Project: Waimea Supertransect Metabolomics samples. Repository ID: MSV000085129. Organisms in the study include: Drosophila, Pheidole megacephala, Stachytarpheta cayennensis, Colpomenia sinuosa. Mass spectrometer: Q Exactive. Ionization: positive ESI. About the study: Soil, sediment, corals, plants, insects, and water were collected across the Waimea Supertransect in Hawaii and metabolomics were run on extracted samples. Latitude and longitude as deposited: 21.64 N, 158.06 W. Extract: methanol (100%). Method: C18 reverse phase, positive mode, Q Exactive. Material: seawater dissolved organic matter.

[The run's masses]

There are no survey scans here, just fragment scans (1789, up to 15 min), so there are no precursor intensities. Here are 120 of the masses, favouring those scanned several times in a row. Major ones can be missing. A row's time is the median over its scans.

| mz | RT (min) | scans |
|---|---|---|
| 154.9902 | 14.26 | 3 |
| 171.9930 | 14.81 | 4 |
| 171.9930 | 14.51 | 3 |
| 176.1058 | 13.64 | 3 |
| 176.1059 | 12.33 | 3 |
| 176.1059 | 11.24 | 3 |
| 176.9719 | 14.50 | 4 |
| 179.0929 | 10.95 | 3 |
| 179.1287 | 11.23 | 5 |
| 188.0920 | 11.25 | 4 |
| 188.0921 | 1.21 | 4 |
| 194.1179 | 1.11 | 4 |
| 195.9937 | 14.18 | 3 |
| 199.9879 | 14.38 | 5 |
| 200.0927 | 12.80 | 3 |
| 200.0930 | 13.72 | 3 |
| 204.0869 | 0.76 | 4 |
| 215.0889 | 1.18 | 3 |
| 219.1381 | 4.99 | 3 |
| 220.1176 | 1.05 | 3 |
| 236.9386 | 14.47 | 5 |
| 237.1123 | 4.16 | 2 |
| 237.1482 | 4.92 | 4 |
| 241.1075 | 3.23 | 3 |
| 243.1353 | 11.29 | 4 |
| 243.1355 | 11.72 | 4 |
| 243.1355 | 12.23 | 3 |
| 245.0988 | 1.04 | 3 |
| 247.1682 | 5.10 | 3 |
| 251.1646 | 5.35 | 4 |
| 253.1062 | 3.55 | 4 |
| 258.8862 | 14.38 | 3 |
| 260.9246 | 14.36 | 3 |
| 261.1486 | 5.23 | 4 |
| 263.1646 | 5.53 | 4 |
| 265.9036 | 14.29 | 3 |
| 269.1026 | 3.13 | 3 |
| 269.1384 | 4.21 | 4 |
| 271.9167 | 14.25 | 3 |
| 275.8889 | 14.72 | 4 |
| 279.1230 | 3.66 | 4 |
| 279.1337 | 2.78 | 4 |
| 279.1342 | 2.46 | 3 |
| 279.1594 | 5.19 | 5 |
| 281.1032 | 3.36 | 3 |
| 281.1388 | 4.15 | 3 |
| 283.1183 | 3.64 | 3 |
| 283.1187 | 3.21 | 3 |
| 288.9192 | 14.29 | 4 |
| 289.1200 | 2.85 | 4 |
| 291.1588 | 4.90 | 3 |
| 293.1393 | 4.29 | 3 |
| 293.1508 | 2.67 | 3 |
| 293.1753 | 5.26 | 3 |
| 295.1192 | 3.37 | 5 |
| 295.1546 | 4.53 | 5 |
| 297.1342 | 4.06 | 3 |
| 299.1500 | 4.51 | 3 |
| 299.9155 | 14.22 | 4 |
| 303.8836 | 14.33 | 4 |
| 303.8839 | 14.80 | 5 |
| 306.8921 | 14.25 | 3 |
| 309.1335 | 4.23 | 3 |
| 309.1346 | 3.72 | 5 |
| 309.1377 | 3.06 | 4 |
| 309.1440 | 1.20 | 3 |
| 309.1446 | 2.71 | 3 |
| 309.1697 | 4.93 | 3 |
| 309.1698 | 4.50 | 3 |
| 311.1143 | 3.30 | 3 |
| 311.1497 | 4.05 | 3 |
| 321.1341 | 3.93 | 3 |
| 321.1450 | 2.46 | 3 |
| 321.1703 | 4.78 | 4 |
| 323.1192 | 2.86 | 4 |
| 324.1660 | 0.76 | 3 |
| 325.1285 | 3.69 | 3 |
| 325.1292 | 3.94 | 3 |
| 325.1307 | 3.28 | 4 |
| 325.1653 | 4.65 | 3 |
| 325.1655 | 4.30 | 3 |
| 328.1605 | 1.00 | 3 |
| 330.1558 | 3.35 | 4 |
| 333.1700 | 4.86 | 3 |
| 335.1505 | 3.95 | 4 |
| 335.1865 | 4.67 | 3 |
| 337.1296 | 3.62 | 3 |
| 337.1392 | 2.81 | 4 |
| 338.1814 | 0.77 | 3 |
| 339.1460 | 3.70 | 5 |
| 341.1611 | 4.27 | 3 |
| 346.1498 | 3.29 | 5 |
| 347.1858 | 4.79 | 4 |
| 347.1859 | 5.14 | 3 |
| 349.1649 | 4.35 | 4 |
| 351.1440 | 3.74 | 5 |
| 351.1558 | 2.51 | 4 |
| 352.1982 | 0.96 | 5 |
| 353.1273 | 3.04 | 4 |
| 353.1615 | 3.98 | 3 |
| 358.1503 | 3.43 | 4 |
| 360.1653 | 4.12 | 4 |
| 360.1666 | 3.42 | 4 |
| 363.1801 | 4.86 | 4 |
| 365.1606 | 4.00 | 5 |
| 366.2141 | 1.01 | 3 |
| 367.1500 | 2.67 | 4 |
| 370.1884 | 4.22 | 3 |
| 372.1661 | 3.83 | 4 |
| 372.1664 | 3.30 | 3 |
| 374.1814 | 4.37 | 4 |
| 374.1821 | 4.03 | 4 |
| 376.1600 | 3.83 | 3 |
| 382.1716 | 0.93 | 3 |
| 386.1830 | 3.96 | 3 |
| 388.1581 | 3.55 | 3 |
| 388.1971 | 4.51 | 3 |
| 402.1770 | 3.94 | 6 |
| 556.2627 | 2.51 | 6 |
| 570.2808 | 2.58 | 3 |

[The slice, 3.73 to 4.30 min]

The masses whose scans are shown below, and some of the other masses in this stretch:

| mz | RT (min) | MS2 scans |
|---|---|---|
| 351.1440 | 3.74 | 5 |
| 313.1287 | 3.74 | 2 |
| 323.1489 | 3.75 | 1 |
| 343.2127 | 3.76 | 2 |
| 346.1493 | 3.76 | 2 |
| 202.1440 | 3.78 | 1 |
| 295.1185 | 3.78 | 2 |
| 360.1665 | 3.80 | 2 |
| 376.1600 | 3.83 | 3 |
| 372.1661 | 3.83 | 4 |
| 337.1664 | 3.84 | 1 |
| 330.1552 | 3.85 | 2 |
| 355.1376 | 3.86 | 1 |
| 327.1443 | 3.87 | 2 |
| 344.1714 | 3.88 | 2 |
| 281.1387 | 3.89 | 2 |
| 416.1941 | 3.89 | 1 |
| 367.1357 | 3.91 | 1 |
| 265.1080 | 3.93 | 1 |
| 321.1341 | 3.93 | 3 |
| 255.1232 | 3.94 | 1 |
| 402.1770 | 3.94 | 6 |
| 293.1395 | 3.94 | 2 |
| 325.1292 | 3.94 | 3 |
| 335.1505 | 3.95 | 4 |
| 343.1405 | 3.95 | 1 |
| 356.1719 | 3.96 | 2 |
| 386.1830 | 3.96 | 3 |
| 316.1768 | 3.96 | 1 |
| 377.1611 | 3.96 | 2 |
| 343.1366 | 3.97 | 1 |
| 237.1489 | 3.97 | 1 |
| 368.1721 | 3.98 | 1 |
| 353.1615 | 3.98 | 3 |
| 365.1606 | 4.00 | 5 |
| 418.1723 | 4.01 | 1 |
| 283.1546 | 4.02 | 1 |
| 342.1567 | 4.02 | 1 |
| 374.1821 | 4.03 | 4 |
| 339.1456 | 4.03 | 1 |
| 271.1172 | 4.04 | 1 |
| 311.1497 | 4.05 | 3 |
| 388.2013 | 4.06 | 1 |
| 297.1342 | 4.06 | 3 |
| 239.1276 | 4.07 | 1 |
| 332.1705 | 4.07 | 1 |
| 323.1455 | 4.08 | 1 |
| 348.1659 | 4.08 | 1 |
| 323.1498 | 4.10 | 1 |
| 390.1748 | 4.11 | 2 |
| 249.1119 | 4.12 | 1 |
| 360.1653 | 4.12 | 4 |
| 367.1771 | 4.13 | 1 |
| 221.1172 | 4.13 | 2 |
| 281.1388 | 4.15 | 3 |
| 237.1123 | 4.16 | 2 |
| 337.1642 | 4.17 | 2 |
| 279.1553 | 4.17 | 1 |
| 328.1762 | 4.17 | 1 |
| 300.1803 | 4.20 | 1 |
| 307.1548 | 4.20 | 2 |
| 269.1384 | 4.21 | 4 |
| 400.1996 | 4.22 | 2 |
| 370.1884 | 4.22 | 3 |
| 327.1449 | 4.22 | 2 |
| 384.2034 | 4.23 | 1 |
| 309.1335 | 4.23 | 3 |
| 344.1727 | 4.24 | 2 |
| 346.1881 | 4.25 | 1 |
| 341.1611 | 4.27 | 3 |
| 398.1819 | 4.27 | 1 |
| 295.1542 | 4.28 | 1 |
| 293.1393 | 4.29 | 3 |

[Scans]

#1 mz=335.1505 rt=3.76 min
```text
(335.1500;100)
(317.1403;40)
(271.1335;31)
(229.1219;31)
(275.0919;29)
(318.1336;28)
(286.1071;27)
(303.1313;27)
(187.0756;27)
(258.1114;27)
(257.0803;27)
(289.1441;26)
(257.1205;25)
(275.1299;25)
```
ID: C18H23O6+; most likely C18H22O6 as [M+H]+. No structure assigned.
Annotated peaks: m/z 335.1500 C18H23O6+ (precursor) | m/z 317.1403 C18H21O5+ loss of H2O | m/z 289.1441 C17H21O4+ loss of CH2O2 | m/z 275.1299 C16H19O4+ loss of C2H4O2 | m/z 275.0919 C15H15O5+ loss of C3H8O | m/z 271.1335 C17H19O3+ loss of CH2O2 + H2O | m/z 258.1114 C12H18O6+• | m/z 257.0803 C15H13O4+ | m/z 229.1219 C15H17O2+ | m/z 187.0756 C12H11O2+

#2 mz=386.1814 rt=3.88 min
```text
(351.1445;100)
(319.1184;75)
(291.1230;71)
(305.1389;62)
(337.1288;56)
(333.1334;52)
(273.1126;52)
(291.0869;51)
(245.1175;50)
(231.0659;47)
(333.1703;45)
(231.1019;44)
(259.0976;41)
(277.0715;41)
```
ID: C18H28NO8+; most likely C18H24O8 as [M+NH4]+. No structure assigned.
Annotated peaks: m/z 351.1445 C18H23O7+ loss of H2O + NH3 | m/z 337.1288 C17H21O7+ | m/z 333.1334 C18H21O6+ loss of 2 H2O + NH3 | m/z 319.1184 C17H19O6+ | m/z 305.1389 C17H21O5+ | m/z 291.1230 C16H19O5+ | m/z 291.0869 C15H15O6+ | m/z 273.1126 C16H17O4+ | m/z 259.0976 C15H15O4+ | m/z 245.1175 C15H17O3+

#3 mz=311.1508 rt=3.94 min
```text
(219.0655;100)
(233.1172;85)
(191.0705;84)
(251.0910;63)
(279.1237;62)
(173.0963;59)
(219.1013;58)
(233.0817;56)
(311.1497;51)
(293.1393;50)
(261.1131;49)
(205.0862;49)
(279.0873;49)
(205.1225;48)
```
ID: C16H23O6+; most likely C16H22O6 as [M+H]+. No structure assigned.
Annotated peaks: m/z 311.1497 C16H23O6+ (precursor) | m/z 293.1393 C16H21O5+ loss of H2O | m/z 279.1237 C15H19O5+ loss of CH4O | m/z 261.1131 C15H17O4+ | m/z 251.0910 C13H15O5+ loss of C3H8O | m/z 233.1172 C14H17O3+ loss of C2H6O3 | m/z 233.0817 C13H13O4+ | m/z 219.1013 C13H15O3+ loss of C3H8O3 | m/z 205.1225 C13H17O2+ | m/z 205.0862 C12H13O3+ | m/z 191.0705 C11H11O3+ | m/z 173.0963 C12H13O+

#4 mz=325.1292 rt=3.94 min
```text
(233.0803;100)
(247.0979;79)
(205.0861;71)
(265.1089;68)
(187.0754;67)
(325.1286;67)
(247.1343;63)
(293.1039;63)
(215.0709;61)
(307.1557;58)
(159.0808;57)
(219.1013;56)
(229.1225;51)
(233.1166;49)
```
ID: Best ion formula, uncertain: C16H21O7+. A better scan would help confirm this.
Annotated peaks: m/z 325.1286 C16H21O7+ (precursor) | m/z 293.1039 C15H17O6+ loss of CH4O | m/z 265.1089 C14H17O5+ loss of C2H4O2 | m/z 247.1343 C15H19O3+ loss of CH2O4 | m/z 247.0979 C14H15O4+ loss of C2H6O3 | m/z 233.0803 C13H13O4+ loss of C3H8O3 | m/z 229.1225 C15H17O2+ loss of CH4O5 | m/z 219.1013 C13H15O3+ | m/z 215.0709 C13H11O3+ | m/z 205.0861 C12H13O3+ | m/z 187.0754 C12H11O2+ | m/z 159.0808 C11H11O+

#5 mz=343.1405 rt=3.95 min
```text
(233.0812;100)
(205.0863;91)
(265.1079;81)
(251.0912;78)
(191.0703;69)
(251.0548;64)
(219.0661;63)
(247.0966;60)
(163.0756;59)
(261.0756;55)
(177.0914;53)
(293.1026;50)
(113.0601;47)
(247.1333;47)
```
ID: Likely metal adduct ion.

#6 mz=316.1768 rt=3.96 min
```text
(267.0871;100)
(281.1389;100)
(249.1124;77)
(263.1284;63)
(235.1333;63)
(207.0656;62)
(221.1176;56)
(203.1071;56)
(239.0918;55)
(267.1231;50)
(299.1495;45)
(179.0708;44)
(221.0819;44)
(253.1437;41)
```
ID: C15H26NO6+; most likely C15H22O6 as [M+NH4]+. No structure assigned.
Annotated peaks: m/z 299.1495 C15H23O6+ loss of NH3 | m/z 281.1389 C15H21O5+ loss of H2O + NH3 | m/z 267.1231 C14H19O5+ | m/z 263.1284 C15H19O4+ loss of 2 H2O + NH3 | m/z 253.1437 C14H21O4+ loss of CH5NO2 | m/z 249.1124 C14H17O4+ | m/z 239.0918 C12H15O5+ | m/z 235.1333 C14H19O3+ | m/z 221.1176 C13H17O3+ | m/z 221.0819 C12H13O4+ | m/z 203.1071 C13H15O2+

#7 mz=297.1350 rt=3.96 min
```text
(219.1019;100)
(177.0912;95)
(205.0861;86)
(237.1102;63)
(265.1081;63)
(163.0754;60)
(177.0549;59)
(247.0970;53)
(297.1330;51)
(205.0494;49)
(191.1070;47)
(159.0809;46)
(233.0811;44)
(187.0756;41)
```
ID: C15H21O6+; most likely C15H20O6 as [M+H]+. No structure assigned.
Annotated peaks: m/z 297.1330 C15H21O6+ (precursor) | m/z 265.1081 C14H17O5+ loss of CH4O | m/z 247.0970 C14H15O4+ | m/z 233.0811 C13H13O4+ | m/z 219.1019 C13H15O3+ loss of C2H6O3 | m/z 205.0861 C12H13O3+ loss of C3H8O3 | m/z 191.1070 C12H15O2+ | m/z 187.0756 C12H11O2+ | m/z 177.0912 C11H13O2+ | m/z 177.0549 C10H9O3+ | m/z 163.0754 C10H11O2+ | m/z 159.0809 C11H11O+

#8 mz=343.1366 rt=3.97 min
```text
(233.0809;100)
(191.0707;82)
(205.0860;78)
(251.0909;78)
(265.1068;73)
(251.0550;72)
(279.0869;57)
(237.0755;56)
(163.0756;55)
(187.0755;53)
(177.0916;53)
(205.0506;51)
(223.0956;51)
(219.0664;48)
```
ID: Best ion formula, uncertain: C16H23O8+. This ion alone may not settle the call.
Annotated peaks: m/z 279.0869 C14H15O6+ | m/z 265.1068 C14H17O5+ loss of C2H6O3 | m/z 251.0909 C13H15O5+ loss of C3H8O3 | m/z 237.0755 C12H13O5+ | m/z 233.0809 C13H13O4+ | m/z 205.0860 C12H13O3+ | m/z 191.0707 C11H11O3+ | m/z 187.0755 C12H11O2+ | m/z 177.0916 C11H13O2+ | m/z 163.0756 C10H11O2+

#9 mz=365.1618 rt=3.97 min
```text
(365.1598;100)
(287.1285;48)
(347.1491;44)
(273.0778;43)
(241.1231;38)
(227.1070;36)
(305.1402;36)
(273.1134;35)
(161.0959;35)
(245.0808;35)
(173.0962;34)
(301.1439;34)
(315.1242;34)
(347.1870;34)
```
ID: C19H25O7+; most likely C19H24O7 as [M+H]+. No structure assigned.
Annotated peaks: m/z 365.1598 C19H25O7+ (precursor) | m/z 347.1491 C19H23O6+ loss of H2O | m/z 315.1242 C18H19O5+ | m/z 305.1402 C17H21O5+ loss of C2H4O2 | m/z 301.1439 C18H21O4+ loss of CH2O2 + H2O | m/z 287.1285 C17H19O4+ loss of C2H6O3 | m/z 273.1134 C16H17O4+ loss of C3H8O3 | m/z 245.0808 C14H13O4+ | m/z 241.1231 C16H17O2+ | m/z 227.1070 C15H15O2+ | m/z 173.0962 C12H13O+ | m/z 161.0959 C11H13O+

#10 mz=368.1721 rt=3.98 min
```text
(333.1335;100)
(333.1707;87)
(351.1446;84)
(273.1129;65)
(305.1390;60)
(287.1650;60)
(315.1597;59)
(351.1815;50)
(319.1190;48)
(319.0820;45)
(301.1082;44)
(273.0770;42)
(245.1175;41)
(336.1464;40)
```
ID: Probably not a sample metabolite as such: calcium adduct ion, CaC14H32O8+.

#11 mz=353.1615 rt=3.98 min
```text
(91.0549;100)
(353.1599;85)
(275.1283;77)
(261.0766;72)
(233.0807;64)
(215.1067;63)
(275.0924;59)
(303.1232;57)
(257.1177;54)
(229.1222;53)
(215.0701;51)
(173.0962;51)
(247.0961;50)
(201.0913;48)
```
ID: C18H25O7+; most likely C18H24O7 as [M+H]+. No structure assigned.
Annotated peaks: m/z 353.1599 C18H25O7+ (precursor) | m/z 303.1232 C17H19O5+ | m/z 275.1283 C16H19O4+ loss of C2H6O3 | m/z 275.0924 C15H15O5+ | m/z 257.1177 C16H17O3+ | m/z 247.0961 C14H15O4+ | m/z 233.0807 C13H13O4+ | m/z 229.1222 C15H17O2+ | m/z 215.1067 C14H15O2+ | m/z 201.0913 C13H13O2+ | m/z 173.0962 C12H13O+ | m/z 91.0549 C7H7+

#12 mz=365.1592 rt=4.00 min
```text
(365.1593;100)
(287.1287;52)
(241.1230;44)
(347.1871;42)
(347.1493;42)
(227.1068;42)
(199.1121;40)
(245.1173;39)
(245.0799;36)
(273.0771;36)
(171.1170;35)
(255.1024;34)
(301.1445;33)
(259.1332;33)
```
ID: C19H25O7+; most likely C19H24O7 as [M+H]+. No structure assigned.
Annotated peaks: m/z 365.1593 C19H25O7+ (precursor) | m/z 347.1493 C19H23O6+ loss of H2O | m/z 301.1445 C18H21O4+ loss of CH2O2 + H2O | m/z 287.1287 C17H19O4+ loss of C2H6O3 | m/z 259.1332 C16H19O3+ | m/z 255.1024 C16H15O3+ | m/z 245.1173 C15H17O3+ | m/z 241.1230 C16H17O2+ | m/z 227.1068 C15H15O2+ | m/z 199.1121 C14H15O+ | m/z 171.1170 C13H15+

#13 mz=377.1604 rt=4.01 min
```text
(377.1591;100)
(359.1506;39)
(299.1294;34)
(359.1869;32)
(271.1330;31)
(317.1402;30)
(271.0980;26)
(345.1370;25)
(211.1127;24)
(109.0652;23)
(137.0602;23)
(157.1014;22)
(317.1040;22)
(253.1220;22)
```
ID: C20H25O7+; most likely C20H24O7 as [M+H]+. No structure assigned.
Annotated peaks: m/z 377.1591 C20H25O7+ (precursor) | m/z 359.1506 C20H23O6+ loss of H2O | m/z 345.1370 C19H21O6+ loss of CH4O | m/z 317.1402 C18H21O5+ loss of C2H4O2 | m/z 317.1040 C17H17O6+ loss of C3H8O | m/z 299.1294 C18H19O4+ loss of C2H6O3 | m/z 271.1330 C17H19O3+ | m/z 271.0980 C16H15O4+ | m/z 253.1220 C17H17O2+ | m/z 211.1127 C15H15O+ | m/z 157.1014 C12H13+ | m/z 137.0602 C8H9O2+ | m/z 109.0652 C7H9O+

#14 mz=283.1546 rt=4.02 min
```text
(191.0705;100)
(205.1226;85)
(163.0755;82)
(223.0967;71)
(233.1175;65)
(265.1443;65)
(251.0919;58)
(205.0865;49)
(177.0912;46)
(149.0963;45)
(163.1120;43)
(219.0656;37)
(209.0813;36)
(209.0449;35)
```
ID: C15H23O5+; most likely C15H22O5 as [M+H]+. No structure assigned.
Annotated peaks: m/z 265.1443 C15H21O4+ loss of H2O | m/z 233.1175 C14H17O3+ | m/z 223.0967 C12H15O4+ loss of C3H8O | m/z 209.0813 C11H13O4+ loss of C4H10O | m/z 205.1226 C13H17O2+ loss of C2H6O3 | m/z 205.0865 C12H13O3+ | m/z 177.0912 C11H13O2+ | m/z 163.1120 C11H15O+ | m/z 163.0755 C10H11O2+ | m/z 149.0963 C10H13O+

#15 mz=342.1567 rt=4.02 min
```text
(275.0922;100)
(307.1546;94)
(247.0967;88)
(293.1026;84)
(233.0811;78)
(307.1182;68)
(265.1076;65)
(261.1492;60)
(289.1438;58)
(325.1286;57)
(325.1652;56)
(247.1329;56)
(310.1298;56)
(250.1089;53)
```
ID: Likely metal adduct ion.

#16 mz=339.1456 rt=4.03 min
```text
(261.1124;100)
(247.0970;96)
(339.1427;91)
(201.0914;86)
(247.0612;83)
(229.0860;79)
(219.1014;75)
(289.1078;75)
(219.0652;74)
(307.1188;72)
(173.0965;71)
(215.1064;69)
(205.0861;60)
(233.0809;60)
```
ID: C17H23O7+; most likely C17H22O7 as [M+H]+. No structure assigned.
Annotated peaks: m/z 339.1427 C17H23O7+ (precursor) | m/z 307.1188 C16H19O6+ loss of CH4O | m/z 289.1078 C16H17O5+ | m/z 261.1124 C15H17O4+ loss of C2H6O3 | m/z 247.0970 C14H15O4+ loss of C3H8O3 | m/z 233.0809 C13H13O4+ | m/z 229.0860 C14H13O3+ | m/z 219.1014 C13H15O3+ | m/z 219.0652 C12H11O4+ | m/z 215.1064 C14H15O2+ | m/z 205.0861 C12H13O3+ | m/z 201.0914 C13H13O2+ | m/z 173.0965 C12H13O+

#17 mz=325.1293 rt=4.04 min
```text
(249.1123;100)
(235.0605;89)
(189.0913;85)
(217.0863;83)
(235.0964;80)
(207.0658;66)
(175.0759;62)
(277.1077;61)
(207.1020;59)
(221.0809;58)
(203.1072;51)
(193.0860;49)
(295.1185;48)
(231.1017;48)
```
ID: Best ion formula, uncertain: C16H21O7+.
Annotated peaks: m/z 295.1185 C15H19O6+ loss of CH2O | m/z 277.1077 C15H17O5+ loss of CH4O2 | m/z 249.1123 C14H17O4+ loss of C2H4O3 | m/z 235.0964 C13H15O4+ loss of C3H6O3 | m/z 235.0605 C12H11O5+ loss of C4H10O2 | m/z 231.1017 C14H15O3+ loss of C2H6O4 | m/z 221.0809 C12H13O4+ | m/z 217.0863 C13H13O3+ | m/z 207.1020 C12H15O3+ | m/z 207.0658 C11H11O4+ | m/z 203.1072 C13H15O2+ | m/z 193.0860 C11H13O3+ | m/z 189.0913 C12H13O2+ | m/z 175.0759 C11H11O2+

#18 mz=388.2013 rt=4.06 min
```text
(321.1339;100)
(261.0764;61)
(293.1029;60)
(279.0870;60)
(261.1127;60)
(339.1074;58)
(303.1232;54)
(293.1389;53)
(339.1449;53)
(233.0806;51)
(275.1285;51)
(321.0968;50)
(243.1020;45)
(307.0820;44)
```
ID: No confident formula. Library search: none.

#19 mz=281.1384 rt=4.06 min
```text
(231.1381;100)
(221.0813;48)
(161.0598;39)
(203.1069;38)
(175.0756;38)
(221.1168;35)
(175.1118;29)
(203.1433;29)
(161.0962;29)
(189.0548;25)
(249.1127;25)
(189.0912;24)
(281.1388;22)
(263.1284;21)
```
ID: Composition C15H21O5+; not identified further.
Annotated peaks: m/z 281.1388 C15H21O5+ (precursor) | m/z 263.1284 C15H19O4+ loss of H2O | m/z 249.1127 C14H17O4+ loss of CH4O | m/z 221.1168 C13H17O3+ loss of C2H4O2 | m/z 221.0813 C12H13O4+ loss of C3H8O | m/z 203.1433 C14H19O+ loss of CH2O4 | m/z 203.1069 C13H15O2+ loss of C2H6O3 | m/z 189.0912 C12H13O2+ loss of C3H8O3 | m/z 175.1118 C12H15O+ | m/z 175.0756 C11H11O2+ | m/z 161.0962 C11H13O+ | m/z 161.0598 C10H9O2+

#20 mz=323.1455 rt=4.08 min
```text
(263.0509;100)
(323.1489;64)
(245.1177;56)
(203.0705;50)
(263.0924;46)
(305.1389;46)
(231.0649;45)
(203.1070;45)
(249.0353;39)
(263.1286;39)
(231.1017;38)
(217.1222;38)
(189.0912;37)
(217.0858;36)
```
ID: Best ion formula, uncertain: C15H24NaO6+. This ion alone may not settle the call.
Annotated peaks: m/z 323.1489 C15H24NaO6+ (precursor) | m/z 305.1389 C15H22NaO5+ loss of H2O | m/z 203.1070 C13H15O2+ | m/z 203.0705 C12H11O3+ | m/z 189.0912 C12H13O2+

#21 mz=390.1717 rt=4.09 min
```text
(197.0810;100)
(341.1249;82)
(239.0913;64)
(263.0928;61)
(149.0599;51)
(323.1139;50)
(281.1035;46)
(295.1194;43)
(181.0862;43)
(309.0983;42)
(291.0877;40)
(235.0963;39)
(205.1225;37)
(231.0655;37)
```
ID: No confident formula. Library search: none.

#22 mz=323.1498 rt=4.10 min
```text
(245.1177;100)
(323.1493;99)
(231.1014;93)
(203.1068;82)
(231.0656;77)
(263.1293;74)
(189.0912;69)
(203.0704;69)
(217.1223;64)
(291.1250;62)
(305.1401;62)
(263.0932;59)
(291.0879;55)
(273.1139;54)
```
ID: C17H23O6+; most likely C17H22O6 as [M+H]+. No structure assigned.
Annotated peaks: m/z 323.1493 C17H23O6+ (precursor) | m/z 305.1401 C17H21O5+ loss of H2O | m/z 291.1250 C16H19O5+ loss of CH4O | m/z 273.1139 C16H17O4+ | m/z 263.1293 C15H19O4+ loss of C2H4O2 | m/z 263.0932 C14H15O5+ loss of C3H8O | m/z 245.1177 C15H17O3+ loss of C2H6O3 | m/z 231.1014 C14H15O3+ loss of C3H8O3 | m/z 217.1223 C14H17O2+ | m/z 203.1068 C13H15O2+ | m/z 203.0704 C12H11O3+ | m/z 189.0912 C12H13O2+

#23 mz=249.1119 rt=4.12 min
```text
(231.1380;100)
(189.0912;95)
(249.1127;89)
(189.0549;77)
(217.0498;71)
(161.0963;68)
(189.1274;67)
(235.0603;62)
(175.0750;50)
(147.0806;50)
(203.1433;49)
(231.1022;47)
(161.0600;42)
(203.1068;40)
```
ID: Composition C14H17O4+; not identified further.
Annotated peaks: m/z 249.1127 C14H17O4+ (precursor) | m/z 231.1022 C14H15O3+ loss of H2O | m/z 203.1068 C13H15O2+ loss of CH2O2 | m/z 189.0912 C12H13O2+ loss of C2H4O2 | m/z 189.0549 C11H9O3+ loss of C3H8O | m/z 175.0750 C11H11O2+ loss of C3H6O2 | m/z 161.0963 C11H13O+ loss of C3H4O3 | m/z 161.0600 C10H9O2+ loss of C4H8O2 | m/z 147.0806 C10H11O+

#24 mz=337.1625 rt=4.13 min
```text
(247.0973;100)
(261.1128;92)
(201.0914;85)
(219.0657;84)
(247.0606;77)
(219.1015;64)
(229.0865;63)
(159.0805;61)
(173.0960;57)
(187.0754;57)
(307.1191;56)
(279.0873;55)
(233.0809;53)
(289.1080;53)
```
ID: Best ion formula, uncertain: C18H25O6+. A better scan would help confirm this.
Possible structures for C18H24O6 [M+H]+ (probability): 15% CCCC1C2=C(CCC3=C(CC1CC)C(=O)OC3O)C(O)OC2=O | 9% CC(O)C1OC(=O)CC2C3(C)CCCC4(C)C(=O)OC(C43)C3OC132 (in silico) | 5% CC1C2OC(=O)C3C(=O)C(C)(O)OC2C2CCCCC2C1(C)C3=O | 3% COC1OC(=O)C=C2C3(C)CCCC(C)(C(C)=O)C3C(O)C3OC213 | 68% not listed
Annotated peaks: m/z 307.1191 C16H19O6+ loss of C2H6 | m/z 289.1080 C16H17O5+ | m/z 279.0873 C14H15O6+ loss of C4H10 | m/z 261.1128 C15H17O4+ loss of C3H8O2 | m/z 247.0973 C14H15O4+ loss of C4H10O2 | m/z 233.0809 C13H13O4+ | m/z 219.1015 C13H15O3+ | m/z 219.0657 C12H11O4+ | m/z 201.0914 C13H13O2+ | m/z 187.0754 C12H11O2+ | m/z 173.0960 C12H13O+ | m/z 159.0805 C11H11O+

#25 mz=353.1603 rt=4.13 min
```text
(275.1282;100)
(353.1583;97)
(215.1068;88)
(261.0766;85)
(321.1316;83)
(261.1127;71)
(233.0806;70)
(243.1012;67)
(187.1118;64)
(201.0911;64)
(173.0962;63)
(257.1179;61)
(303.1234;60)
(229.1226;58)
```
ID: C18H25O7+; most likely C18H24O7 as [M+H]+. No structure assigned.
Annotated peaks: m/z 353.1583 C18H25O7+ (precursor) | m/z 303.1234 C17H19O5+ | m/z 275.1282 C16H19O4+ loss of C2H6O3 | m/z 261.1127 C15H17O4+ loss of C3H8O3 | m/z 257.1179 C16H17O3+ | m/z 243.1012 C15H15O3+ | m/z 233.0806 C13H13O4+ | m/z 229.1226 C15H17O2+ | m/z 215.1068 C14H15O2+ | m/z 201.0911 C13H13O2+ | m/z 187.1118 C13H15O+ | m/z 173.0962 C12H13O+

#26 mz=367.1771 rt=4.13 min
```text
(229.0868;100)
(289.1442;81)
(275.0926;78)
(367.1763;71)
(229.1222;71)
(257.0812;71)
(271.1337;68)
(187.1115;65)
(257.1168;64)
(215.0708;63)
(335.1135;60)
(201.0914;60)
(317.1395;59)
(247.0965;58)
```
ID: C19H27O7+; most likely C19H26O7 as [M+H]+. No structure assigned.
Annotated peaks: m/z 367.1763 C19H27O7+ (precursor) | m/z 317.1395 C18H21O5+ | m/z 289.1442 C17H21O4+ loss of C2H6O3 | m/z 271.1337 C17H19O3+ | m/z 257.1168 C16H17O3+ | m/z 247.0965 C14H15O4+ | m/z 229.1222 C15H17O2+ | m/z 201.0914 C13H13O2+ | m/z 187.1115 C13H15O+

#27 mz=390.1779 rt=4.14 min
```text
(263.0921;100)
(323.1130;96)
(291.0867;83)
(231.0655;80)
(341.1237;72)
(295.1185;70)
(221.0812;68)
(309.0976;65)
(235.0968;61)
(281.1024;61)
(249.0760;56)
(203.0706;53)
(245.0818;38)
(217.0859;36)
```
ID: Likely metal adduct ion.

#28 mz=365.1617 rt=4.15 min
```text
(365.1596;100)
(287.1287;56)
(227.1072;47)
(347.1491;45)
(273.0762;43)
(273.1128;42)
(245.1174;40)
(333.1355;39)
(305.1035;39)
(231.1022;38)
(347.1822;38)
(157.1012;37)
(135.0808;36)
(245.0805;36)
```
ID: C19H25O7+; most likely C19H24O7 as [M+H]+. No structure assigned.
Annotated peaks: m/z 365.1596 C19H25O7+ (precursor) | m/z 347.1491 C19H23O6+ loss of H2O | m/z 333.1355 C18H21O6+ loss of CH4O | m/z 305.1035 C16H17O6+ loss of C3H8O | m/z 287.1287 C17H19O4+ loss of C2H6O3 | m/z 273.1128 C16H17O4+ loss of C3H8O3 | m/z 245.1174 C15H17O3+ | m/z 245.0805 C14H13O4+ | m/z 231.1022 C14H15O3+ | m/z 227.1072 C15H15O2+ | m/z 157.1012 C12H13+ | m/z 135.0808 C9H11O+

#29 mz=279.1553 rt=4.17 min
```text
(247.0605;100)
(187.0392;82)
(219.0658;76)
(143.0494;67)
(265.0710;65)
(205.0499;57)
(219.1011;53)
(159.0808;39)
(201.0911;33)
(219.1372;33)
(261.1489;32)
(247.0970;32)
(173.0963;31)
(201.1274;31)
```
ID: No confident formula. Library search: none.

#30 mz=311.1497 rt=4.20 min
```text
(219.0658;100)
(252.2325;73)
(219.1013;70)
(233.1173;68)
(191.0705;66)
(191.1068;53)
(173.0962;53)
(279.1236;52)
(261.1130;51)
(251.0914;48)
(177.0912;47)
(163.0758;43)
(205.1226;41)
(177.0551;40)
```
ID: C16H23O6+; most likely C16H22O6 as [M+H]+. No structure assigned.
Annotated peaks: m/z 279.1236 C15H19O5+ loss of CH4O | m/z 261.1130 C15H17O4+ | m/z 251.0914 C13H15O5+ loss of C3H8O | m/z 233.1173 C14H17O3+ loss of C2H6O3 | m/z 219.1013 C13H15O3+ loss of C3H8O3 | m/z 205.1226 C13H17O2+ | m/z 191.1068 C12H15O2+ | m/z 191.0705 C11H11O3+ | m/z 177.0912 C11H13O2+ | m/z 177.0551 C10H9O3+ | m/z 173.0962 C12H13O+ | m/z 163.0758 C10H11O2+

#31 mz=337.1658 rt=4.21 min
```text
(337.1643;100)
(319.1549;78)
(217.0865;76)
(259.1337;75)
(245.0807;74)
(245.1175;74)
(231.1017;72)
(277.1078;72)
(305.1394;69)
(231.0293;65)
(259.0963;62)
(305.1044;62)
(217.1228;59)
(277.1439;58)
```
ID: C18H25O6+; most likely C18H24O6 as [M+H]+. No structure assigned.
Annotated peaks: m/z 337.1643 C18H25O6+ (precursor) | m/z 319.1549 C18H23O5+ loss of H2O | m/z 305.1394 C17H21O5+ loss of CH4O | m/z 277.1439 C16H21O4+ loss of C2H4O2 | m/z 277.1078 C15H17O5+ loss of C3H8O | m/z 259.1337 C16H19O3+ loss of C2H6O3 | m/z 259.0963 C15H15O4+ | m/z 245.1175 C15H17O3+ loss of C3H8O3 | m/z 231.1017 C14H15O3+ | m/z 217.1228 C14H17O2+ | m/z 217.0865 C13H13O3+

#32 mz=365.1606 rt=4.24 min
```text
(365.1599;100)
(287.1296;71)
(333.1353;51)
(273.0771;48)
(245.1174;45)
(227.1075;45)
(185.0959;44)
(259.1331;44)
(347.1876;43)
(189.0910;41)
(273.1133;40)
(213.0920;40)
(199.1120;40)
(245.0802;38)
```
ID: C19H25O7+; most likely C19H24O7 as [M+H]+. No structure assigned.
Annotated peaks: m/z 365.1599 C19H25O7+ (precursor) | m/z 333.1353 C18H21O6+ loss of CH4O | m/z 287.1296 C17H19O4+ loss of C2H6O3 | m/z 273.1133 C16H17O4+ loss of C3H8O3 | m/z 259.1331 C16H19O3+ | m/z 245.1174 C15H17O3+ | m/z 245.0802 C14H13O4+ | m/z 227.1075 C15H15O2+ | m/z 213.0920 C14H13O2+ | m/z 199.1120 C14H15O+ | m/z 189.0910 C12H13O2+ | m/z 185.0959 C13H13O+

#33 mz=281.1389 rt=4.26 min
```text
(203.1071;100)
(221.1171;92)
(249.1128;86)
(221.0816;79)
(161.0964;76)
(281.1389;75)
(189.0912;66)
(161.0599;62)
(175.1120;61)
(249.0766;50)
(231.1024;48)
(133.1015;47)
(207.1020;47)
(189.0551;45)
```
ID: Composition C15H21O5+; not identified further.
Annotated peaks: m/z 281.1389 C15H21O5+ (precursor) | m/z 249.1128 C14H17O4+ loss of CH4O | m/z 231.1024 C14H15O3+ | m/z 221.1171 C13H17O3+ loss of C2H4O2 | m/z 221.0816 C12H13O4+ loss of C3H8O | m/z 207.1020 C12H15O3+ loss of C3H6O2 | m/z 203.1071 C13H15O2+ loss of C2H6O3 | m/z 189.0912 C12H13O2+ loss of C3H8O3 | m/z 175.1120 C12H15O+ | m/z 161.0964 C11H13O+ | m/z 161.0599 C10H9O2+ | m/z 133.1015 C10H13+

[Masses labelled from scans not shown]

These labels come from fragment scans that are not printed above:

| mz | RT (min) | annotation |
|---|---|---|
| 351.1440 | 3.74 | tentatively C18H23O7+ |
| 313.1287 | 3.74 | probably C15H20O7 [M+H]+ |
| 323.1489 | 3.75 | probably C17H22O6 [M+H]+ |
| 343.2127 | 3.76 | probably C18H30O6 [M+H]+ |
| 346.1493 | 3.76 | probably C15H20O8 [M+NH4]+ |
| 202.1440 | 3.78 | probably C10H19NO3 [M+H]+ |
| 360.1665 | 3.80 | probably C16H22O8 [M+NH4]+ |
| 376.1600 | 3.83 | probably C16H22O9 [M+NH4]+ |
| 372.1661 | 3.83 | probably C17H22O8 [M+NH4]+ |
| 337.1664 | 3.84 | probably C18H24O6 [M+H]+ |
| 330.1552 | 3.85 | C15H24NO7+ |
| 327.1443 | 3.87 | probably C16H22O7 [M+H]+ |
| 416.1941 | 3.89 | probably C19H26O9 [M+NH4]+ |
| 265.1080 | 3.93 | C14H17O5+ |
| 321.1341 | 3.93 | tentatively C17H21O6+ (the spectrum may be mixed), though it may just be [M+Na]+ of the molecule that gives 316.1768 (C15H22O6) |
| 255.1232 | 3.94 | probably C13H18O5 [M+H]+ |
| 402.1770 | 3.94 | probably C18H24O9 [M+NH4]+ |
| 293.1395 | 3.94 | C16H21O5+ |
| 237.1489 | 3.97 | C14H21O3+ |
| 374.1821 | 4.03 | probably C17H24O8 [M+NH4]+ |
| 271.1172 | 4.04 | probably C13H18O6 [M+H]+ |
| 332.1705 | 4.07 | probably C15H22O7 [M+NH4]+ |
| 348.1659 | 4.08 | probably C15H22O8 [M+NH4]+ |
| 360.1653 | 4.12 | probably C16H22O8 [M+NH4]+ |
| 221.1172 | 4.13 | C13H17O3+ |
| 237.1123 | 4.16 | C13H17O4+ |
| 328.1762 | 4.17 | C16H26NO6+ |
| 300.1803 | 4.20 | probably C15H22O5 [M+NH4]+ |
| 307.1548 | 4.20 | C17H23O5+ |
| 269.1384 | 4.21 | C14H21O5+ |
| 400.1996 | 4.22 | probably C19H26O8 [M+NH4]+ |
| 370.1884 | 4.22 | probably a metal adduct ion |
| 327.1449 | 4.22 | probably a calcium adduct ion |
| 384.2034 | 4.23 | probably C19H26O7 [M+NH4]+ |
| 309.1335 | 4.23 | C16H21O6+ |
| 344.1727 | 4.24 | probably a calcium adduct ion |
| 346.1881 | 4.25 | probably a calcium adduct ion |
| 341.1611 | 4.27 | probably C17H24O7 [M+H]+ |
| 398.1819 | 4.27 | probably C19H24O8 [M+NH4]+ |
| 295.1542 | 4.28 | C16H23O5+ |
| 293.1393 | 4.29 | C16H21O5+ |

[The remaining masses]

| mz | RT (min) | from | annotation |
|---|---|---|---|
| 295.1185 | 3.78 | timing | probably [M+H-H2O]+ of the molecule that gives 313.1287 (C15H20O7) |
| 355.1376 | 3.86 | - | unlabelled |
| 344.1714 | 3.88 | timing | probably [M+NH4]+ of the molecule that gives 327.1443 (C16H22O7) |
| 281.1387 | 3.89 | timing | probably [M+H-H2O]+ of the molecule that gives 316.1768 (C15H22O6) |
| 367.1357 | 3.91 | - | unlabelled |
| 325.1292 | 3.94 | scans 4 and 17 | tentatively C16H21O7+ |
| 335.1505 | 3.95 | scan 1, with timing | probably [M+H-H2O]+ of the molecule that gives 353.1615 (C18H24O7) |
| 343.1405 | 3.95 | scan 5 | probably a metal adduct ion |
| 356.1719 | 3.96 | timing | probably [M+NH4]+ of the molecule that gives 339.1456 (C17H22O7) |
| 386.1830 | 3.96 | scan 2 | probably C18H24O8 [M+NH4]+ |
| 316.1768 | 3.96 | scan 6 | probably C15H22O6 [M+NH4]+ |
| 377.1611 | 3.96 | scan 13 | probably C20H24O7 [M+H]+ |
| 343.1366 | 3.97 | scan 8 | tentatively C16H23O8+ |
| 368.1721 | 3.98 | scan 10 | probably a calcium adduct ion |
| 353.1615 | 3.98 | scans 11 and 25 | probably C18H24O7 [M+H]+ |
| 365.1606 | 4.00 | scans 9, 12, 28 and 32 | probably C19H24O7 [M+H]+ |
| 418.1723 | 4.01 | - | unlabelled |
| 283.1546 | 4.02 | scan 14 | probably C15H22O5 [M+H]+ |
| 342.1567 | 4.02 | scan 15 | probably a metal adduct ion |
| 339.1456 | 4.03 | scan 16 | probably C17H22O7 [M+H]+ |
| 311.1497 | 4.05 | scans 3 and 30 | probably C16H22O6 [M+H]+ |
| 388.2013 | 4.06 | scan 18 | unlabelled |
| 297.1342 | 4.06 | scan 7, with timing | probably [M+H-H2O]+ of the molecule that gives 332.1705 (C15H22O7) |
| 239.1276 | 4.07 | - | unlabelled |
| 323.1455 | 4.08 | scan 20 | tentatively C15H24NaO6+ |
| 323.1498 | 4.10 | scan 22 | probably C17H22O6 [M+H]+ |
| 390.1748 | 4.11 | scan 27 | probably a metal adduct ion |
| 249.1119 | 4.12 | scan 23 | C14H17O4+ |
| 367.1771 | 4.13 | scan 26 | probably C19H26O7 [M+H]+ |
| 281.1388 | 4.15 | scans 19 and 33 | C15H21O5+ |
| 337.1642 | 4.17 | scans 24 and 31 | probably C18H24O6 [M+H]+ |
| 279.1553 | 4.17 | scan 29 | unlabelled |

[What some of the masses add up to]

- At 3.74 min, 2 masses probably come from one molecule, C15H20O7: 313.1287 [M+H]+ and 295.1185 [M+H-H2O]+.
- At 3.87 min, 2 masses probably come from one molecule, C16H22O7: 327.1443 [M+H]+ and 344.1714 [M+NH4]+.
- At 3.96 min, 2 masses probably come from one molecule, C15H22O6: 316.1768 [M+NH4]+ and 281.1387 [M+H-H2O]+.
- At 3.98 min, 2 masses probably come from one molecule, C18H24O7: 353.1615 [M+H]+ and 335.1505 [M+H-H2O]+.
- At 4.03 min, 2 masses probably come from one molecule, C17H22O7: 339.1456 [M+H]+ and 356.1719 [M+NH4]+.
- At 4.07 min, 2 masses probably come from one molecule, C15H22O7: 332.1705 [M+NH4]+ and 297.1342 [M+H-H2O]+.